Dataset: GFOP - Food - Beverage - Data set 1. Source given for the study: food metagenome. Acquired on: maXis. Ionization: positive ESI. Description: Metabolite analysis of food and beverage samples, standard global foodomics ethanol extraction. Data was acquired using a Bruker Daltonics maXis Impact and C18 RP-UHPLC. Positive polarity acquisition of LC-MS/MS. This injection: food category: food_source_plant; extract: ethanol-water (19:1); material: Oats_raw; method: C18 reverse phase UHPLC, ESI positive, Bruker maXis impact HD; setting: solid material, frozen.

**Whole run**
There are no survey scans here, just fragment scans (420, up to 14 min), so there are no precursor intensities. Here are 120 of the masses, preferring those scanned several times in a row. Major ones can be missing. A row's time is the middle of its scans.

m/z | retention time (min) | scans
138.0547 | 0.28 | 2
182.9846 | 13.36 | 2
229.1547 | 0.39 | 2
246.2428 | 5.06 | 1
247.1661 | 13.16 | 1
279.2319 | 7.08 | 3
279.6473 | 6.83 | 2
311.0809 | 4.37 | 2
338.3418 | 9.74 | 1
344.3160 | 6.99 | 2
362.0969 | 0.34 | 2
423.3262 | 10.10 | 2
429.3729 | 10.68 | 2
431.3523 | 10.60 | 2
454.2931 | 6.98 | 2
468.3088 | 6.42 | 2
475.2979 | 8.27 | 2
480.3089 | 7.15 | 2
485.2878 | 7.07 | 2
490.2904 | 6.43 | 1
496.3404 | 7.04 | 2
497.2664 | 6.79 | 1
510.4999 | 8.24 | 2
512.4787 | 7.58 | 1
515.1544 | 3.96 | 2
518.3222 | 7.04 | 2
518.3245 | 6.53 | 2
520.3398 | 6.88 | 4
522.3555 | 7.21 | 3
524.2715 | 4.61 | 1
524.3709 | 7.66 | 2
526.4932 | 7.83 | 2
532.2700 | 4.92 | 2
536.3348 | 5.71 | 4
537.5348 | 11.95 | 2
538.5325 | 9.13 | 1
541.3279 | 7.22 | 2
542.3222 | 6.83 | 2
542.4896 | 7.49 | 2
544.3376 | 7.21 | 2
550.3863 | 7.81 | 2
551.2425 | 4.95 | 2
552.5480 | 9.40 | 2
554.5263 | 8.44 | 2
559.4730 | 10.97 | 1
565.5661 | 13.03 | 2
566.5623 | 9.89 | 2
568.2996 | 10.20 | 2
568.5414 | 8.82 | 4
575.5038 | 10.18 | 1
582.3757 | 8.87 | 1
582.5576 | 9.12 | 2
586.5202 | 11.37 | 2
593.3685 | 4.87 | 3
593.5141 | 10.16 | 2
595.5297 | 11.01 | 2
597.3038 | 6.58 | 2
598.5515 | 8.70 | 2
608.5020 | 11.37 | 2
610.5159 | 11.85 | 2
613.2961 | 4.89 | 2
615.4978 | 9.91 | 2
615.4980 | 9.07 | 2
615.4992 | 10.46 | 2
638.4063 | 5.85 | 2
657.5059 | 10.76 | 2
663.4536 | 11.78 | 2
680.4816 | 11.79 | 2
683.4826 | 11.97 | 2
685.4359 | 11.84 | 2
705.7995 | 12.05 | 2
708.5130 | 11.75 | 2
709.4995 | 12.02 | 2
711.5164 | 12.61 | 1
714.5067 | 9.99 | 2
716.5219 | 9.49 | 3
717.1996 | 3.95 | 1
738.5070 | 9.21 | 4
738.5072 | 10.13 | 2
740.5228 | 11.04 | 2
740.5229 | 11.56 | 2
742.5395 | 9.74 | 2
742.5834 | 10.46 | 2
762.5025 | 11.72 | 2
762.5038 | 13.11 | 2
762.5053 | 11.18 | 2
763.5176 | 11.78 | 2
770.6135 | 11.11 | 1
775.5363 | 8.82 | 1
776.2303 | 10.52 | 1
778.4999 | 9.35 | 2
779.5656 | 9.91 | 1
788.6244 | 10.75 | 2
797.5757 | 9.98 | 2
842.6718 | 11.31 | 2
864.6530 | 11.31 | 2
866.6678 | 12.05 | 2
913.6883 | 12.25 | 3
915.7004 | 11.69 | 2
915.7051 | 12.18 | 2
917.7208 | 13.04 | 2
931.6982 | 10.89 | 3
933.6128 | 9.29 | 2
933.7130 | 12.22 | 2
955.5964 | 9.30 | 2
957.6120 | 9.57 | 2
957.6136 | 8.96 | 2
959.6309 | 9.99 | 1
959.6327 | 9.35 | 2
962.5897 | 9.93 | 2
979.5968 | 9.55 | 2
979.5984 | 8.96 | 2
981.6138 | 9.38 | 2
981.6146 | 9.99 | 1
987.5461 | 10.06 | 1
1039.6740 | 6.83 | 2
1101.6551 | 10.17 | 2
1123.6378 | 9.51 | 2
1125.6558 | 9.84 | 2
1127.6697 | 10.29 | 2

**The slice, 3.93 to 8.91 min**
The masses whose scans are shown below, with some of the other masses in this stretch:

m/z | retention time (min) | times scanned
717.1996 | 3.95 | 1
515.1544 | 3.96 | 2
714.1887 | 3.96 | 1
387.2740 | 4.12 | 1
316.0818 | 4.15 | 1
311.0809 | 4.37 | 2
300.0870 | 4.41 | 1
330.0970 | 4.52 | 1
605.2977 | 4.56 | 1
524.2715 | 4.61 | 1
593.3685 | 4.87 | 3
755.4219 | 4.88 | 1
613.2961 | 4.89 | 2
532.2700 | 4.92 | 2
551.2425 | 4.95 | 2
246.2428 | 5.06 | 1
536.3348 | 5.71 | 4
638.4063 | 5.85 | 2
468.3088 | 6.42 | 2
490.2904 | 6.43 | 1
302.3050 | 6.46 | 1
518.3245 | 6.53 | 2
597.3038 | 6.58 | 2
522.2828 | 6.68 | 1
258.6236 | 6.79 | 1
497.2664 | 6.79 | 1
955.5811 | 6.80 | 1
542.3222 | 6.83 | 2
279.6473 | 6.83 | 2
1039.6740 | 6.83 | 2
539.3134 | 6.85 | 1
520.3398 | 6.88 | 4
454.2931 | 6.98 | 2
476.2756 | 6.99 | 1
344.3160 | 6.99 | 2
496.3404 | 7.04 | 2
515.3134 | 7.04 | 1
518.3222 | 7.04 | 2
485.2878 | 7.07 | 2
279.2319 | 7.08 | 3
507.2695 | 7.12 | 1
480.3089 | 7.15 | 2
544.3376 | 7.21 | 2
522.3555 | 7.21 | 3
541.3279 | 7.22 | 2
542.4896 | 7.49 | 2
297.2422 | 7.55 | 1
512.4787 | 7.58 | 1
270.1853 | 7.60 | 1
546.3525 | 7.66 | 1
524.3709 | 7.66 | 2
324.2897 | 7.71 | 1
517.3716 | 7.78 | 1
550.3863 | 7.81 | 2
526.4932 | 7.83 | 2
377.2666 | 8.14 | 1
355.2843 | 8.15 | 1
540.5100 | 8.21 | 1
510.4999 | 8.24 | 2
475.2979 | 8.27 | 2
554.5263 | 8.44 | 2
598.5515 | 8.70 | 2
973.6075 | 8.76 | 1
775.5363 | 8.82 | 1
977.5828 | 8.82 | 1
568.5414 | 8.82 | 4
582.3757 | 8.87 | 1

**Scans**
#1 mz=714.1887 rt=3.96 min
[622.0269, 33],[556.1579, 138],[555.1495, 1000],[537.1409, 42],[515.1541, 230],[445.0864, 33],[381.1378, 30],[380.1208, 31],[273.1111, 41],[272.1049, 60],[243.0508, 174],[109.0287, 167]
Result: Candidate ion formulas, none certain: C30H36NO19+ 0.84. Assuming C30H36NO19+: fragments: 555.1495 C28H27O12+, 537.1409 C28H25O11+, 515.1541 C26H27O11+, 273.1111 C16H17O4+, 243.0508 C10H11O7+, 109.0287 C6H5O2+. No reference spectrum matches.

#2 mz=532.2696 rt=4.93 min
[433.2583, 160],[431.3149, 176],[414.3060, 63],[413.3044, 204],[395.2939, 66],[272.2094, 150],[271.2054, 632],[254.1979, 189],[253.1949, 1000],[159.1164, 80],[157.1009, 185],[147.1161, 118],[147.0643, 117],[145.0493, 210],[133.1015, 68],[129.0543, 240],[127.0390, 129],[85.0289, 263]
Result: Low-mass fragments fit 159.1164 C12H15+, 157.1009 C12H13+, 147.1161 C11H15+, 133.1015 C10H13+, 127.0390 C6H7O3+, 85.0289 C4H5O2+. No formula scored well. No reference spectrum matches.

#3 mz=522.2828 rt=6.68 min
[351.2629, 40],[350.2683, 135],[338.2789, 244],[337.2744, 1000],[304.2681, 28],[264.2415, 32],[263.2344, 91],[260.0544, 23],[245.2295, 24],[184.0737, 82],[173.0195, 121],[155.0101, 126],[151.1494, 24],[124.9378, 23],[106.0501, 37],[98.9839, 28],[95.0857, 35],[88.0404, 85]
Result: Probably LPS 18:2, C24H44NO9P, as [M+H]+. Estimated probability 0.71.
Peak assignments: 155.0101: C3H8O5P+ | 184.0737: C5H15NO4P+ | 337.2744: C21H37O3+ | 350.2683: C21H36NO3+

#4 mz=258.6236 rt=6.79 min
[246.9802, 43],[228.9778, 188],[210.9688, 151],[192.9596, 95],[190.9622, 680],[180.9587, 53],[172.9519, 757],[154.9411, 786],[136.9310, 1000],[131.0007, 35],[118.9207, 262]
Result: Likely inorganic or metal-containing ion. Estimated probability 0.80.

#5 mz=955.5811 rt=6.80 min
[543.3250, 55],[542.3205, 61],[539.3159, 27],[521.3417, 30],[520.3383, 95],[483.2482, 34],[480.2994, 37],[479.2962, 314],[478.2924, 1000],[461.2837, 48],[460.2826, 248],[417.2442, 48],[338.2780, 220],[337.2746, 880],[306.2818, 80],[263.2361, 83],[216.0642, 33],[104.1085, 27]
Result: Tentative composition C46H89N2O14P2+. Estimated probability 0.82. Class: Glycerophospholipids.
Peak assignments: 263.2361: C18H31O+ | 337.2746: C21H37O3+ | 460.2826: C23H43NO6P+ | 478.2924: C23H45NO7P+

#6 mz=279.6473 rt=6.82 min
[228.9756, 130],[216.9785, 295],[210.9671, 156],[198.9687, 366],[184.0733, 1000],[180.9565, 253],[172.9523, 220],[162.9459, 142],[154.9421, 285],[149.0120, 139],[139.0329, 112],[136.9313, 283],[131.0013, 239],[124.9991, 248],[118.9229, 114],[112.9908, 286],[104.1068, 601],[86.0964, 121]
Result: No formula scored well. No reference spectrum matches.

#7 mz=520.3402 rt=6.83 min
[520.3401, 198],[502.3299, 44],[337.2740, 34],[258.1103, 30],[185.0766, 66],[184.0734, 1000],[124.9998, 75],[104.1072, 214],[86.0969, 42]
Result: Lipid: LPC 18:2 (C26H50NO7P, [M+H]+). The chain is known only by its carbons and double bonds.
Peak assignments: 86.0969: C5H12N+ | 104.1072: C5H14NO+ | 124.9998: C2H6O4P+ | 184.0734: C5H15NO4P+ | 502.3299: C26H49NO6P+ | 520.3401: C26H51NO7P+ (precursor)

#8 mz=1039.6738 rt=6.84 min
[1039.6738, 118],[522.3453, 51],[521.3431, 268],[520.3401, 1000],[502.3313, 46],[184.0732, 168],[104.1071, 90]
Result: Appears at about the same time as scan 7, and together they fit one molecule, C26H50NO7P, as [M+H]+ there and [2M+H]+ here. So this ion is probably C52H101N2O14P2+.

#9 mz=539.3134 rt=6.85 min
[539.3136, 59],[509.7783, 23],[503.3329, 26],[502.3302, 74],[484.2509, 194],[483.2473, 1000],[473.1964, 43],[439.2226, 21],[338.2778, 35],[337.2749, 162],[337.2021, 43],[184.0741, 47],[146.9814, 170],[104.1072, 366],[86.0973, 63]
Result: Tentative composition C29H48O7P+. This ion alone may not settle the call.

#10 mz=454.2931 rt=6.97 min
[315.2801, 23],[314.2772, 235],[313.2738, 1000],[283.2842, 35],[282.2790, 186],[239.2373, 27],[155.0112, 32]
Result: [M+H]+ of LPE 16:0, C21H44NO7P (rule-based lipid annotation). Branching and the place of the chain on the backbone are not determined.
Peak assignments: 282.2790: C18H36NO+ | 313.2738: C19H37O3+

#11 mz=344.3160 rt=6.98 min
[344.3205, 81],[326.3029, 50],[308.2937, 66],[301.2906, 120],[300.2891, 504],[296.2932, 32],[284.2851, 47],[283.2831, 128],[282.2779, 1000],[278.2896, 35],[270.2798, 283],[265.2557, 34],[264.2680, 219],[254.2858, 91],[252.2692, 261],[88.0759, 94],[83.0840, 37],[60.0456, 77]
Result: The ion is C20H42NO3+. Estimated probability 0.98. Class: Sphingolipids. This scan alone may not settle the call.
Peak assignments: 88.0759: C4H10NO+ | 252.2692: C17H34N+ | 264.2680: C18H34N+ | 270.2798: C17H36NO+ | 300.2891: C18H38NO2+ | 308.2937: C20H38NO+

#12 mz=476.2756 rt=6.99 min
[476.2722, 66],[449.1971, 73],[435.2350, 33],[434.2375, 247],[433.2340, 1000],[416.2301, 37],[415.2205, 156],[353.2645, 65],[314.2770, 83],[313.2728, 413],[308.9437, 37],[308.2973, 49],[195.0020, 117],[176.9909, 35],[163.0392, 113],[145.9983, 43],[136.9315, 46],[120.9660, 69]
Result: Appears at about the same time as scan 10, and together they fit one molecule, C21H44NO7P, as [M+H]+ there and [M+Na]+ here. Tentatively the lipid LPE 16:0 (C21H44NO7P, [M+Na]+). Estimated probability 0.59.
Peak assignments: 145.9983: C2H6NNaO3P+ | 163.0392: C9H7O3+ | 313.2728: C19H37O3+ | 415.2205: C19H37NaO6P+ | 433.2340: C19H39NaO7P+ | 476.2722: C21H44NNaO7P+ (precursor)

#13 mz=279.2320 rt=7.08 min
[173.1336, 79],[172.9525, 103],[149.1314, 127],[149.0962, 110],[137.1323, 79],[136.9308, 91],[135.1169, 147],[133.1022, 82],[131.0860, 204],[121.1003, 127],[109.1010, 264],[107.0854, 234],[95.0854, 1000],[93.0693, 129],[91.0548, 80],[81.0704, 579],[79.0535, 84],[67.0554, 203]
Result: Probably FA 18:3, C18H30O2, as [M+H]+. Estimated probability 0.80.
Peak assignments: 79.0535: C6H7+ | 81.0704: C6H9+ | 91.0548: C7H7+ | 93.0693: C7H9+ | 95.0854: C7H11+ | 107.0854: C8H11+ | 109.1010: C8H13+ | 121.1003: C9H13+ | 131.0860: C10H11+ | 133.1022: C10H13+ | 135.1169: C10H15+ | 137.1323: C10H17+ | 149.0962: C10H13O+

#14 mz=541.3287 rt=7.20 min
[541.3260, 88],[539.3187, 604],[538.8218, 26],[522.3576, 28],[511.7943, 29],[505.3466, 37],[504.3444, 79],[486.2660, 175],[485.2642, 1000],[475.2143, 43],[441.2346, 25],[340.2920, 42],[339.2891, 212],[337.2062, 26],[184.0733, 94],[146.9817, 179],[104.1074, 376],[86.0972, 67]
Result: Low-mass fragments fit 104.1074 C5H14NO+, 86.0972 C5H12N+. Possible markers: 104.1074 (choline). No formula scored well. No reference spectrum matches.

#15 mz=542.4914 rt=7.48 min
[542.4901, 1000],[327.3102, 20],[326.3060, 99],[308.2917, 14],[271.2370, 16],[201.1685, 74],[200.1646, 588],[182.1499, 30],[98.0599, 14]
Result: Tentative composition C31H64N3O4+. Estimated probability 0.58.
Peak assignments: 200.1646: C11H22NO2+ | 326.3060: C20H40NO2+ | 542.4901: C31H64N3O4+ (precursor)

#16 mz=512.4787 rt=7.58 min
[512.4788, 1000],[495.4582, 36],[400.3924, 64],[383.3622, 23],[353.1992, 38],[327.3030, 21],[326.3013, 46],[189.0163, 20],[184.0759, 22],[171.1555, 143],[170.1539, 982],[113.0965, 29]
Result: Tentative composition C30H62N3O3+. Estimated probability 0.67.
Peak assignments: 170.1539: C10H20NO+ | 400.3924: C28H50N+ | 512.4788: C30H62N3O3+ (precursor)

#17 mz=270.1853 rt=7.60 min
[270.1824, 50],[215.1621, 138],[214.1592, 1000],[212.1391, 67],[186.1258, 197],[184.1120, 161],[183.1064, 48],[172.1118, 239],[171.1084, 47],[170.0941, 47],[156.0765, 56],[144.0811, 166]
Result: Likely formula C18H23NO ([M+H]+, ion C18H24NO+). Estimated probability 0.90.
Peak assignments: 144.0811: C10H10N+ | 172.1118: C12H14N+ | 184.1120: C13H14N+ | 214.1592: C15H20N+ | 270.1824: C18H24NO+ (precursor)

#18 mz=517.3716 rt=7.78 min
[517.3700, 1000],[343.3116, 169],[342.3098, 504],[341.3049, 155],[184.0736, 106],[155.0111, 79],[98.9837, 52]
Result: The ion is C26H54NaO8+. This ion alone may not settle the call.

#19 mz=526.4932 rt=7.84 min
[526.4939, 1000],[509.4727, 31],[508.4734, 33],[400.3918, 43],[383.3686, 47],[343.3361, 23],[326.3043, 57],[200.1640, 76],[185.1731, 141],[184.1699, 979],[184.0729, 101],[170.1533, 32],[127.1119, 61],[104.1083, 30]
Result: Tentative composition C31H64N3O3+. Estimated probability 0.70.
Chance of each structure for C31H63N3O3 [M+H]+: 0.06 CCCCCCCC(=O)NCCCNCCCCNC(=O)CCCCCCCCCCCCCCCO (in silico) | 0.04 CCCCCCCCCCCCCC(O)CC(=O)NCCCCNCCCNC(=O)CCCCCCC (in silico) | 0.90 not listed
Peak assignments: 127.1119: C8H15O+ | 184.1699: C11H22NO+ | 200.1640: C11H22NO2+ | 326.3043: C20H40NO2+ | 383.3686: C28H47+ | 526.4939: C31H64N3O3+ (precursor)

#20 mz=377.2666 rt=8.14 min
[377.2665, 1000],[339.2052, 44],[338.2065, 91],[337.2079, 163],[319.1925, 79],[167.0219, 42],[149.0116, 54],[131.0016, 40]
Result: The ion is C21H38NaO4+. This ion alone may not settle the call.

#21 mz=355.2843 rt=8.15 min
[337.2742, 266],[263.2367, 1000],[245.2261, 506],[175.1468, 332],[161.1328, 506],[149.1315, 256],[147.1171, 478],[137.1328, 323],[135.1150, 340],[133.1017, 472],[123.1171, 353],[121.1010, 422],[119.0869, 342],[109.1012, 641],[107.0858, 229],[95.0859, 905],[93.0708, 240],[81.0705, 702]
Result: Likely formula C21H38O4 ([M+H]+, ion C21H39O4+). Estimated probability 0.95.
Peak assignments: 81.0705: C6H9+ | 93.0708: C7H9+ | 95.0859: C7H11+ | 107.0858: C8H11+ | 109.1012: C8H13+ | 121.1010: C9H13+ | 123.1171: C9H15+ | 133.1017: C10H13+ | 137.1328: C10H17+ | 147.1171: C11H15+ | 161.1328: C12H17+ | 245.2261: C18H29+ | 263.2367: C18H31O+ | 337.2742: C21H37O3+

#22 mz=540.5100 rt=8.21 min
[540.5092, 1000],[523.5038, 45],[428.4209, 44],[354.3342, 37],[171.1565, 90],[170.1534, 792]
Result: Tentative composition C32H66N3O3+. Estimated probability 0.61.
Peak assignments: 170.1534: C10H20NO+ | 428.4209: C25H54N3O2+ | 540.5092: C32H66N3O3+ (precursor)

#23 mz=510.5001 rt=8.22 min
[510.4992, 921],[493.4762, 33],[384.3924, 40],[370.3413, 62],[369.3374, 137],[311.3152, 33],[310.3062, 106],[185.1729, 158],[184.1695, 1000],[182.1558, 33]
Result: Candidate ion formulas, none certain: C31H64N3O2+ 0.49. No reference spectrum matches.

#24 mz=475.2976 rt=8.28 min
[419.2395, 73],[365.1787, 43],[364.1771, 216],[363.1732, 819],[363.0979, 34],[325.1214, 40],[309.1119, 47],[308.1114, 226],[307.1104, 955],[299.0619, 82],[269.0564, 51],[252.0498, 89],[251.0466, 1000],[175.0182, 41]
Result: Likely formula C28H43O4P ([M+H]+, ion C28H44O4P+). Estimated probability 0.90. Class: Organic phosphoric acids and derivatives.
Peak assignments: 251.0466: C12H12O4P+ | 307.1104: C16H20O4P+ | 363.1732: C20H28O4P+

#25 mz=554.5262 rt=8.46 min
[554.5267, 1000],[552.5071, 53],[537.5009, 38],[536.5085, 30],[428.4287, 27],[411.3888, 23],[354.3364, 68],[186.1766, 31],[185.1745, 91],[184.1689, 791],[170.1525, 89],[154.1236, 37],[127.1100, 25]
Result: Candidate ion formulas, none certain: C33H68N3O3+ 0.72. Top candidate: [M+H]+ of C33H67N3O3. Assuming C33H68N3O3+: fragment formulas: 537.5009 C33H65N2O3+, 354.3364 C22H44NO2+, 184.1689 C11H22NO+, 154.1236 C9H16NO+. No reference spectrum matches.

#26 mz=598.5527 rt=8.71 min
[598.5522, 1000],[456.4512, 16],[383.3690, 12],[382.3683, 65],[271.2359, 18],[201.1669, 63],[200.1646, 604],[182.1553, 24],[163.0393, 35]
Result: Tentative composition C35H72N3O4+. Estimated probability 0.50.
Peak assignments: 163.0393: C9H7O3+ | 200.1646: C11H22NO2+ | 382.3683: C24H48NO2+ | 598.5522: C35H72N3O4+ (precursor)

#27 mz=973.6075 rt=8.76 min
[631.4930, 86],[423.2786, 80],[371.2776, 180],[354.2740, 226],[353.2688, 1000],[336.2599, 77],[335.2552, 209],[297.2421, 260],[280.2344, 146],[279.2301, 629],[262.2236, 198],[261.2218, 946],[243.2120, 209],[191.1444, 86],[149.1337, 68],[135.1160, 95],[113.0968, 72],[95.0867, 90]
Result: Low-mass fragments fit 113.0968 C7H13O+. No formula scored well. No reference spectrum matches.

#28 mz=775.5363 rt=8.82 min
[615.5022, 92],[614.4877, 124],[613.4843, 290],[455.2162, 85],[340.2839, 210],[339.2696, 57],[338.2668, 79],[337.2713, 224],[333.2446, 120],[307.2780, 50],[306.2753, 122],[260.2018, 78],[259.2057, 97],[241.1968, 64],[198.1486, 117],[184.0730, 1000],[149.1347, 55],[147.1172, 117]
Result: Losses from the precursor: C6H10O5 to 613.4843. Low-mass fragments fit 147.1172 C11H15+. No formula scored well. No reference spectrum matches.

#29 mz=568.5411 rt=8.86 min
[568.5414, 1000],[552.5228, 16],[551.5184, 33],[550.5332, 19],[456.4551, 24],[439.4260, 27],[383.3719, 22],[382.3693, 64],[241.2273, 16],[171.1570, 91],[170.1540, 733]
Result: Candidate ion formulas, none certain: C34H70N3O3+ 0.83. Top candidate: [M+H]+ of C34H69N3O3. Assuming C34H70N3O3+: fragment formulas: 382.3693 C24H48NO2+, 170.1540 C10H20NO+. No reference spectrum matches.

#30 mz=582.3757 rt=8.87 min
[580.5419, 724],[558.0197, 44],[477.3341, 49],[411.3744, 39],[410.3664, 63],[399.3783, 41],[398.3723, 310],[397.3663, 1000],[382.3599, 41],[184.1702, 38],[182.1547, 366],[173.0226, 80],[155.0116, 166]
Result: Tentatively the lipid LPS 22:0 (C28H56NO9P, [M+H]+). Estimated probability 0.64.
Peak assignments: 182.1547: C11H20NO+ | 397.3663: C25H49O3+ | 477.3341: C25H50O6P+

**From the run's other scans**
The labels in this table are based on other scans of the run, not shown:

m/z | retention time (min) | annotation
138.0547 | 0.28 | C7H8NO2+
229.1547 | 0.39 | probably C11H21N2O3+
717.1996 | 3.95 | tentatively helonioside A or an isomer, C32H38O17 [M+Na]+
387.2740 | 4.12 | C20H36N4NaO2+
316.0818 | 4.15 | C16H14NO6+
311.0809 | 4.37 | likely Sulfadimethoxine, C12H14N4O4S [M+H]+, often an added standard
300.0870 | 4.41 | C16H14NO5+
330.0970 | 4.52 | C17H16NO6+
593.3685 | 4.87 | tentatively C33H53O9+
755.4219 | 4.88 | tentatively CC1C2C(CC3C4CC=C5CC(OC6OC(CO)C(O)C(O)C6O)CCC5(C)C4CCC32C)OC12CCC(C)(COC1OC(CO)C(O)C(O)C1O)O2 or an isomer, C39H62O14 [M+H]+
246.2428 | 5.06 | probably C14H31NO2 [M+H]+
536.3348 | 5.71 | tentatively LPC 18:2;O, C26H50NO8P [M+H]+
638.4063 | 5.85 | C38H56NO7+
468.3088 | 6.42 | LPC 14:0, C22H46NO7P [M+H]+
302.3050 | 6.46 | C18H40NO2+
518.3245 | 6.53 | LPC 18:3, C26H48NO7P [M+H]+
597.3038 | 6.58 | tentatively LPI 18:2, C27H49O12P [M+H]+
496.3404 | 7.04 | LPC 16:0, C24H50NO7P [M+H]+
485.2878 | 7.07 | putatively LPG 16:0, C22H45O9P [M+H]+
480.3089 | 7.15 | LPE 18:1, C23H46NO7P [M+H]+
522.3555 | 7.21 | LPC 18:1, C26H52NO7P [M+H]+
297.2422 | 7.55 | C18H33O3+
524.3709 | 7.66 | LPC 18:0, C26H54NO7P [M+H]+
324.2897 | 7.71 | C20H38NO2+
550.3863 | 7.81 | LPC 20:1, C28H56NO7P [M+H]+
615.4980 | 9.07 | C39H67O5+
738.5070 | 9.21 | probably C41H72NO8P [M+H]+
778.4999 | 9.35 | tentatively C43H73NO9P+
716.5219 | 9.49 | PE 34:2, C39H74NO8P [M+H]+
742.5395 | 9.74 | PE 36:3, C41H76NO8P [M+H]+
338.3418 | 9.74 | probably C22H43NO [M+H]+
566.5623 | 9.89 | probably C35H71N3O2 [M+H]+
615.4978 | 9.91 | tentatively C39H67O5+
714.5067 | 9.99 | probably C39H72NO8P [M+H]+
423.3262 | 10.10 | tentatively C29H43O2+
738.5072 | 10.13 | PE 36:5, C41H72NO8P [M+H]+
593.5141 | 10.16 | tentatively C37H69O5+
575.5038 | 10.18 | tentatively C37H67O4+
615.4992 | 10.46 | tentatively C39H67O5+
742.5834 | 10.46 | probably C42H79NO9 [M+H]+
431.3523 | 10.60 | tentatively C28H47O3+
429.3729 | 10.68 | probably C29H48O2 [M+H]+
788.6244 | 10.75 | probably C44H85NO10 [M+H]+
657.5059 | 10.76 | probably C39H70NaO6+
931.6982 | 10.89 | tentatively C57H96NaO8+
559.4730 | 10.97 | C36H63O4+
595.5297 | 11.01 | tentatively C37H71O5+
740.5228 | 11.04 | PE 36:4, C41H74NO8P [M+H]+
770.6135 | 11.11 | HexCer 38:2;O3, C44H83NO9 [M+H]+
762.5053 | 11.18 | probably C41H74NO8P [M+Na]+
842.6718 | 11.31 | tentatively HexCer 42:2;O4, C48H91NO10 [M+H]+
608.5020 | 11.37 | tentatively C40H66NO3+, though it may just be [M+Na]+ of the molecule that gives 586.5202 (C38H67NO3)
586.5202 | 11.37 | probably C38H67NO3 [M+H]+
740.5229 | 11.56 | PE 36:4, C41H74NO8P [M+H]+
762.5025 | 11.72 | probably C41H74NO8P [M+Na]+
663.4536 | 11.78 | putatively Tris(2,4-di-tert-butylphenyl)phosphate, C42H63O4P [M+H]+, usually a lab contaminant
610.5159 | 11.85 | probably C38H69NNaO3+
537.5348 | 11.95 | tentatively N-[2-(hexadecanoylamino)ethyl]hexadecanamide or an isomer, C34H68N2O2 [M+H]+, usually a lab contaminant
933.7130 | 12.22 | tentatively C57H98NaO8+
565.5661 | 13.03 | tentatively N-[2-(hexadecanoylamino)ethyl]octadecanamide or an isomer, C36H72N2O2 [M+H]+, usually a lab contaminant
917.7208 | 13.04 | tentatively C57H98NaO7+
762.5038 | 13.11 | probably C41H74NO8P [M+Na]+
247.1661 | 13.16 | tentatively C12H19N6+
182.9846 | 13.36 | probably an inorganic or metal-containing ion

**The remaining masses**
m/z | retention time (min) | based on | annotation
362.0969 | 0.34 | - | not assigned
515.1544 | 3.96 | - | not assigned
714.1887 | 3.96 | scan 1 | not assigned
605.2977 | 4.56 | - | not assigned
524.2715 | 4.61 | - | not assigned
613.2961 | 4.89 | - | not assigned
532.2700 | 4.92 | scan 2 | not assigned
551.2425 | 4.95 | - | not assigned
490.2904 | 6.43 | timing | probably [M+Na]+ of the molecule that gives 468.3088 (LPC 14:0)
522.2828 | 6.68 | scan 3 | likely LPS 18:2, C24H44NO9P [M+H]+
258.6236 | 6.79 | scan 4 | probably an inorganic or metal-containing ion
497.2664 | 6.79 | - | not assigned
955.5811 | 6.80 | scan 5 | tentatively C46H89N2O14P2+
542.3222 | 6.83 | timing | probably [M+Na]+ of the molecule that gives 520.3398 (LPC 18:2)
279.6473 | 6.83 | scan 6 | not assigned
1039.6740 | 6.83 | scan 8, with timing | probably [2M+H]+ of the molecule that gives 520.3398 (LPC 18:2)
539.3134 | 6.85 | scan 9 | tentatively C29H48O7P+
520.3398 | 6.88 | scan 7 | LPC 18:2, C26H50NO7P [M+H]+
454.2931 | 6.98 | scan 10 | LPE 16:0, C21H44NO7P [M+H]+
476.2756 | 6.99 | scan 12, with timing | probably [M+Na]+ of the molecule that gives 454.2931 (LPE 16:0)
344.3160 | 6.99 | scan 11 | probably C20H42NO3+
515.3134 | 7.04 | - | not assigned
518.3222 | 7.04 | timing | probably [M+Na]+ of the molecule that gives 496.3404 (LPC 16:0)
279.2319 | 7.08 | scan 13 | likely FA 18:3, C18H30O2 [M+H]+
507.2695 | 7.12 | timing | probably [M+Na]+ of the molecule that gives 485.2878 (putatively LPG 16:0)
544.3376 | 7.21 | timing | probably [M+Na]+ of the molecule that gives 522.3555 (LPC 18:1)
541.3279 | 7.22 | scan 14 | not assigned
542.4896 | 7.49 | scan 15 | tentatively C31H64N3O4+
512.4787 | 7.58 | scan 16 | tentatively C30H62N3O3+
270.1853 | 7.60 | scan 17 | probably C18H23NO [M+H]+
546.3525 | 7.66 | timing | probably [M+Na]+ of the molecule that gives 524.3709 (LPC 18:0)
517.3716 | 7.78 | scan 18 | probably C26H54NaO8+
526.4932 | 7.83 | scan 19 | tentatively C31H64N3O3+
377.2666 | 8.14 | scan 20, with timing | probably [M+Na]+ of the molecule that gives 355.2843 (C21H38O4)
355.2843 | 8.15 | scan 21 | probably C21H38O4 [M+H]+
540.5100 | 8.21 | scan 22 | tentatively C32H66N3O3+
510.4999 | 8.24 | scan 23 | not assigned
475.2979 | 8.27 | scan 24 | probably C28H43O4P [M+H]+
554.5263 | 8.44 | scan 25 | not assigned
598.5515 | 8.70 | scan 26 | tentatively C35H72N3O4+
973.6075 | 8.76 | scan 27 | not assigned
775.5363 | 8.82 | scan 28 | not assigned
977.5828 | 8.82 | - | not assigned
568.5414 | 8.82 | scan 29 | not assigned
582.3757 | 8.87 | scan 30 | tentatively LPS 22:0, C28H56NO9P [M+H]+
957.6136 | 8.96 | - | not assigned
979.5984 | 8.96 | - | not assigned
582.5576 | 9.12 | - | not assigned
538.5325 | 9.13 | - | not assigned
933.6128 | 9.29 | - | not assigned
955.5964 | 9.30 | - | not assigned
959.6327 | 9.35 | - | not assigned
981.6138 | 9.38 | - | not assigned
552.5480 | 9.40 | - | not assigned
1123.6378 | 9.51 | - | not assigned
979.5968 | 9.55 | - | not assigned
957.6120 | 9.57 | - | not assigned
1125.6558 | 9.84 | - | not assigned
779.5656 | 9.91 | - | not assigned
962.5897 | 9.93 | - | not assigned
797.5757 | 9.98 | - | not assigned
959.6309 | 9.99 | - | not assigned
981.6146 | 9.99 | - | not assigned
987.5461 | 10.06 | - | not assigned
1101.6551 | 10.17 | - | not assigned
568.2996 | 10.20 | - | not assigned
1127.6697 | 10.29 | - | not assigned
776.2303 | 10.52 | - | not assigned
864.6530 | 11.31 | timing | probably [M+Na]+ of the molecule that gives 842.6718 (tentatively HexCer 42:2;O4)
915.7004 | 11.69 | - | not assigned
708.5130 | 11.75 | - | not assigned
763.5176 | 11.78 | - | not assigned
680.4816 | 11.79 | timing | probably [M+NH4]+ of the molecule that gives 663.4536 (putatively Tris(2,4-di-tert-butylphenyl)phosphate), usually a lab contaminant
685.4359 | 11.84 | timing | probably [M+Na]+ of the molecule that gives 663.4536 (putatively Tris(2,4-di-tert-butylphenyl)phosphate), usually a lab contaminant
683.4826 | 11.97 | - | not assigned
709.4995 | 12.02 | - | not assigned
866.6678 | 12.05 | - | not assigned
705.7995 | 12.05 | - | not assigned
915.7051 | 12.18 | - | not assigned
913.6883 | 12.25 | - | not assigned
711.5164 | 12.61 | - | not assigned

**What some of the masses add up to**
- At 6.42 min, 2 masses probably come from one molecule, LPC 14:0 (C22H46NO7P): 468.3088 [M+H]+ and 490.2904 [M+Na]+.
- At 6.88 min, 3 masses probably come from one molecule, LPC 18:2 (C26H50NO7P): 520.3398 [M+H]+, 542.3222 [M+Na]+ and 1039.6740 [2M+H]+.
- At 6.98 min, 2 masses probably come from one molecule, LPE 16:0 (C21H44NO7P): 454.2931 [M+H]+ and 476.2756 [M+Na]+.
- At 7.04 min, 2 masses probably come from one molecule, LPC 16:0 (C24H50NO7P): 496.3404 [M+H]+ and 518.3222 [M+Na]+.
- At 7.07 min, 2 masses probably come from one molecule, putatively LPG 16:0 (C22H45O9P): 485.2878 [M+H]+ and 507.2695 [M+Na]+.
- At 7.21 min, 2 masses probably come from one molecule, LPC 18:1 (C26H52NO7P): 522.3555 [M+H]+ and 544.3376 [M+Na]+.
- At 7.66 min, 2 masses probably come from one molecule, LPC 18:0 (C26H54NO7P): 524.3709 [M+H]+ and 546.3525 [M+Na]+.
- At 8.15 min, 2 masses probably come from one molecule, C21H38O4: 355.2843 [M+H]+ and 377.2666 [M+Na]+.
- At 11.31 min, 2 masses probably come from one molecule, tentatively HexCer 42:2;O4 (C48H91NO10): 842.6718 [M+H]+ and 864.6530 [M+Na]+.
- At 11.78 min, 3 masses probably come from one molecule, putatively Tris(2,4-di-tert-butylphenyl)phosphate (C42H63O4P), usually a lab contaminant: 663.4536 [M+H]+, 685.4359 [M+Na]+ and 680.4816 [M+NH4]+.